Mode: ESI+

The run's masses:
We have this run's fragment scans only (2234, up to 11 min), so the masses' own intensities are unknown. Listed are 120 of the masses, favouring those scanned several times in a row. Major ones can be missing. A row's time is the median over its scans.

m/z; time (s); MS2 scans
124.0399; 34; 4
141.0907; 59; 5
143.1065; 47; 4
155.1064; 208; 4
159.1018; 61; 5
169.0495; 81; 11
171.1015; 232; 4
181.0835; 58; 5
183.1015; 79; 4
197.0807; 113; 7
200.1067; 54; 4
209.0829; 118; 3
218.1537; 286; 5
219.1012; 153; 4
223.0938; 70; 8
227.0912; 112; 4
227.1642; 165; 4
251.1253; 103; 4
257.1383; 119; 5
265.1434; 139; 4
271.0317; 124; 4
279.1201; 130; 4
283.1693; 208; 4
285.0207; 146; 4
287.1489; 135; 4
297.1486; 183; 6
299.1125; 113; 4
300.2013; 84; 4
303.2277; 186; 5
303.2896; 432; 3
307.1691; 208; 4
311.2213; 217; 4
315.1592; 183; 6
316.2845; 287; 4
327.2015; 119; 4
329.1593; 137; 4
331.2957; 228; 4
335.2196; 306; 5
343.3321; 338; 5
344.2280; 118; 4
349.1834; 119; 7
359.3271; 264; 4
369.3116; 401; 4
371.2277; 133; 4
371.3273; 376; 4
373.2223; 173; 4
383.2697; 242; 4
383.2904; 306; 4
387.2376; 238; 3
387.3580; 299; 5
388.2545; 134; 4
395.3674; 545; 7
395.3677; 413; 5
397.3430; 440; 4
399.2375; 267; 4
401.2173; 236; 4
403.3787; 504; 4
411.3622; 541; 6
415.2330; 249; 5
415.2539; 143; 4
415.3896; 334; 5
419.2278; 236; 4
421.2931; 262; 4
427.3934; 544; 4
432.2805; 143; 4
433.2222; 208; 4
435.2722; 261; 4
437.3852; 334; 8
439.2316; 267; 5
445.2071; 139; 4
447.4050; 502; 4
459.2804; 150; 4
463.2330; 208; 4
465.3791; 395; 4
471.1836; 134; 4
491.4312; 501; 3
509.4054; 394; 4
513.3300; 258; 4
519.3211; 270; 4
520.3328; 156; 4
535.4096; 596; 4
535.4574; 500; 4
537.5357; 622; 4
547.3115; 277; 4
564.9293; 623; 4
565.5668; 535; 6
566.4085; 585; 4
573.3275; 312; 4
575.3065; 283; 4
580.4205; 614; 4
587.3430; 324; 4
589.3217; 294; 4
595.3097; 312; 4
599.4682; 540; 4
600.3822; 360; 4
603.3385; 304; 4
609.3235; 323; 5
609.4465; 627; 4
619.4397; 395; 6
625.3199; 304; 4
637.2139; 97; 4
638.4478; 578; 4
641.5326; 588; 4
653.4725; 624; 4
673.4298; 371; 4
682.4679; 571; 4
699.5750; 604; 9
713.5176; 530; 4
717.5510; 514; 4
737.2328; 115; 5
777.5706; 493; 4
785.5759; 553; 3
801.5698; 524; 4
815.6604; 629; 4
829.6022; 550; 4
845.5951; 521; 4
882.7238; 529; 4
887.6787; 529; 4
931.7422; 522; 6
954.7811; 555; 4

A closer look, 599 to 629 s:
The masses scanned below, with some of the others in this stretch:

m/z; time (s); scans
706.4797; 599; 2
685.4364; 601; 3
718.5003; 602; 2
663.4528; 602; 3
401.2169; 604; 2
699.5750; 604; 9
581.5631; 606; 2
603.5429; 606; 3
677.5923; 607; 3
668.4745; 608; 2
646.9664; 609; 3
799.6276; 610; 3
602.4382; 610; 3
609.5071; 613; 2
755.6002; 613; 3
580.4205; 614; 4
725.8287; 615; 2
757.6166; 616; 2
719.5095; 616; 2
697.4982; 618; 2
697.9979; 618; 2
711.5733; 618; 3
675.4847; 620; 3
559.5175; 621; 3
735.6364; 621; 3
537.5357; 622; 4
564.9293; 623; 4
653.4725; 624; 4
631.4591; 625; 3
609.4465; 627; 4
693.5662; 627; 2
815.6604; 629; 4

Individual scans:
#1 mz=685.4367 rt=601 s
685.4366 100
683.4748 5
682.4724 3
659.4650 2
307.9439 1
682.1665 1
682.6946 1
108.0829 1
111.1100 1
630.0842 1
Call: Ion formula C42H63NaO4P+; adduct and structure open. This ion alone may not settle the call.

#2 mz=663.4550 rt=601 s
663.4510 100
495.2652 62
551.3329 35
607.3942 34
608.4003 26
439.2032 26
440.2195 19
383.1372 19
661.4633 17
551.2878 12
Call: Ion C42H64O4P+, likely [M+H]+ of C42H63O4P; structure open.

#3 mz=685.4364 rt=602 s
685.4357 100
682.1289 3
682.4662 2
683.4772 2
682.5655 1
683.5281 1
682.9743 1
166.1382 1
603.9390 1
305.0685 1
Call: Comes out with scan 2, and together they fit one molecule, C42H63O4P, as [M+H]+ there and [M+Na]+ here. So this ion is probably C42H63NaO4P+.

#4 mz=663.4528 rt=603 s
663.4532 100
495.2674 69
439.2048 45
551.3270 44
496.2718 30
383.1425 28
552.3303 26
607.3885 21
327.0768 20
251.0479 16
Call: Likely Tris(2,4-di-tert-butylphenyl)phosphate, CC(C)(C)c1ccc(OP(=O)(Oc2ccc(C(C)(C)C)cc2C(C)(C)C)Oc2ccc(C(C)(C)C)cc2C(C)(C)C)c(C(C)(C)C)c1 (C42H63O4P, [M+H]+). Class: Organic phosphoric acids and derivatives.
Candidates for C42H63O4P [M+H]+, with the chance of each: Tris(2,4-di-tert-butylphenyl)phosphate, CC(C)(C)c1ccc(OP(=O)(Oc2ccc(C(C)(C)C)cc2C(C)(C)C)Oc2ccc(C(C)(C)C)cc2C(C)(C)C)c(C(C)(C)C)c1 81% | none of these 19%
Fragment ions: 663.4532 = precursor | 607.3885 = C38H56O4P+ (loss of C4H8) | 551.3270 = C34H48O4P+ (loss of C8H16) | 495.2674 = C30H40O4P+ (loss of C12H24) | 327.0768 = C18H16O4P+

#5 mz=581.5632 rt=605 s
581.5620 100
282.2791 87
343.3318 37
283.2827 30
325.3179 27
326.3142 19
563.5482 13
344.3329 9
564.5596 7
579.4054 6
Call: Ion formula probably C36H73N2O3+. A better scan would help confirm this.
Fragment ions: 581.5620 = precursor | 563.5482 = C36H71N2O2+ (loss of H2O) | 343.3318 = C20H43N2O2+ | 282.2791 = C18H36NO+

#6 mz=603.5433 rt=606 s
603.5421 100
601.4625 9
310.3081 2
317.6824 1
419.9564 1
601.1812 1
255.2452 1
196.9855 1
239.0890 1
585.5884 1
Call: Ion formula probably C36H72N2NaO3+. This ion alone may not settle the call.

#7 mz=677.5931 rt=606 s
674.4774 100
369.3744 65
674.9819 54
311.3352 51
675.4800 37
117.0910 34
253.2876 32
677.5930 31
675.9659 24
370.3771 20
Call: By mass alone: 117.0910 C6H13O2+.

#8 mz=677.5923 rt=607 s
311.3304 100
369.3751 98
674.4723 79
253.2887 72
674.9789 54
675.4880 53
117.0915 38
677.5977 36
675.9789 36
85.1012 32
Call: By mass alone: 117.0915 C6H13O2+, 85.1012 C6H13+.

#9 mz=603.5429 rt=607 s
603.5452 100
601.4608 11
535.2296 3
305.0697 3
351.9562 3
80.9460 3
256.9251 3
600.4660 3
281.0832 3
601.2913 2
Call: Ion formula probably C36H72N2NaO3+. This ion alone may not settle the call.

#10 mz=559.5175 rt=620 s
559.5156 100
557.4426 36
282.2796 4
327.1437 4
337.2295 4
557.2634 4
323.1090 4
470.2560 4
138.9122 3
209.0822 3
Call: Ion formula probably C34H68N2NaO2+. This ion alone may not settle the call.

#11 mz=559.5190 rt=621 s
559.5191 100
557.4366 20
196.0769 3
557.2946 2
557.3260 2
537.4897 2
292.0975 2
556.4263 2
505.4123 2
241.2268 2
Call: Ion formula probably C34H68N2NaO2+. This ion alone may not settle the call.

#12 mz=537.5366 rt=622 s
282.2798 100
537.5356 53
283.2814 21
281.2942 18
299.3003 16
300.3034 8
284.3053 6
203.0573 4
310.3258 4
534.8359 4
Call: Ion formula probably C34H69N2O2+. A better scan would help confirm this.
Candidates for C34H68N2O2 [M+H]+, with the chance of each: N-[2-(hexadecanoylamino)ethyl]hexadecanamide, CCCCCCCCCCCCCCCC(=O)NCCNC(=O)CCCCCCCCCCCCCCC 31% | 2-hexyl-N-[2-(2-hexyldecanoylamino)ethyl]decanamide, CCCCCCCCC(CCCCCC)C(=O)NCCNC(=O)C(CCCCCC)CCCCCCCC 6% | none of these 63%
Fragment ions: 537.5356 = precursor | 282.2798 = C18H36NO+ | 281.2942 = C18H37N2+

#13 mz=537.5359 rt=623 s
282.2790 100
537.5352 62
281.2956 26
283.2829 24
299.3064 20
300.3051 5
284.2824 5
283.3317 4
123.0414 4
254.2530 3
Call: Tentatively N-[2-(hexadecanoylamino)ethyl]hexadecanamide, CCCCCCCCCCCCCCCC(=O)NCCNC(=O)CCCCCCCCCCCCCCC or a related isomer (C34H68N2O2, [M+H]+). A better scan would help confirm this.
Fragment ions: 537.5352 = precursor | 299.3064 = C18H39N2O+ | 282.2790 = C18H36NO+ | 281.2956 = C18H37N2+

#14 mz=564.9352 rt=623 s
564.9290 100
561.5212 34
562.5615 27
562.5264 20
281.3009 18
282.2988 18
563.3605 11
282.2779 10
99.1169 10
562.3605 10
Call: By mass alone: 99.1169 C7H15+.

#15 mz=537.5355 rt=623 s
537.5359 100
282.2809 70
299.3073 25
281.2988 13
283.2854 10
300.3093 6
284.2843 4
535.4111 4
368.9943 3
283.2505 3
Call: Ion formula C34H69N2O2+; adduct and structure open. A better scan would help confirm this.

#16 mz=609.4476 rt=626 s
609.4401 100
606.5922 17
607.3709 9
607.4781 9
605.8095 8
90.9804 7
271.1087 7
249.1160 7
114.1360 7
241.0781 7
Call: Unassigned.

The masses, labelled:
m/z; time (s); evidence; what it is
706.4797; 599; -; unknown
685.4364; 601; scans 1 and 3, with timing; probably [M+Na]+ of the molecule that gives 663.4528 (likely Tris(2,4-di-tert-butylphenyl)phosphate), usually a lab contaminant
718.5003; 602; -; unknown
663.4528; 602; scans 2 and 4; likely Tris(2,4-di-tert-butylphenyl)phosphate, C42H63O4P [M+H]+, usually a lab contaminant
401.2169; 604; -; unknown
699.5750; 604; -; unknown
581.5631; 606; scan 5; tentatively C36H73N2O3+
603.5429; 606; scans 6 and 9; tentatively C36H72N2NaO3+
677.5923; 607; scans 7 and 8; unknown
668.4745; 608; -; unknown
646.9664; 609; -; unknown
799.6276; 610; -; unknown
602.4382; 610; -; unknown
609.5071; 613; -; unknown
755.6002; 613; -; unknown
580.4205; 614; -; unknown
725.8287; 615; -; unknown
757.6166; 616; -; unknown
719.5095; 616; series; likely an ethoxylated polymer, one of a series with steps of C2H4O
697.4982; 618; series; likely an ethoxylated polymer, one of a series with steps of C2H4O
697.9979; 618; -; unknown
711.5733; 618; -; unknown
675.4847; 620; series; likely an ethoxylated polymer, one of a series with steps of C2H4O
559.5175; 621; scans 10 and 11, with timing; probably [M+Na]+ of the molecule that gives 537.5357 (tentatively N-[2-(hexadecanoylamino)ethyl]hexadecanamide or an isomer), usually a lab contaminant
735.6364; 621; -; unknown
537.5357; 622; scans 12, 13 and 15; tentatively N-[2-(hexadecanoylamino)ethyl]hexadecanamide or an isomer, C34H68N2O2 [M+H]+, usually a lab contaminant
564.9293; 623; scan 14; unknown
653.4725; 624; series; likely an ethoxylated polymer, one of a series with steps of C2H4O
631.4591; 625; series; likely an ethoxylated polymer, one of a series with steps of C2H4O
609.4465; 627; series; likely an ethoxylated polymer, one of a series with steps of C2H4O
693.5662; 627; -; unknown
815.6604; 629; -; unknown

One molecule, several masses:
- At 602 s, 2 masses probably come from one molecule, likely Tris(2,4-di-tert-butylphenyl)phosphate (C42H63O4P), usually a lab contaminant: 663.4528 [M+H]+ and 685.4364 [M+Na]+.
- At 622 s, 2 masses probably come from one molecule, tentatively N-[2-(hexadecanoylamino)ethyl]hexadecanamide or an isomer (C34H68N2O2), usually a lab contaminant: 537.5357 [M+H]+ and 559.5175 [M+Na]+.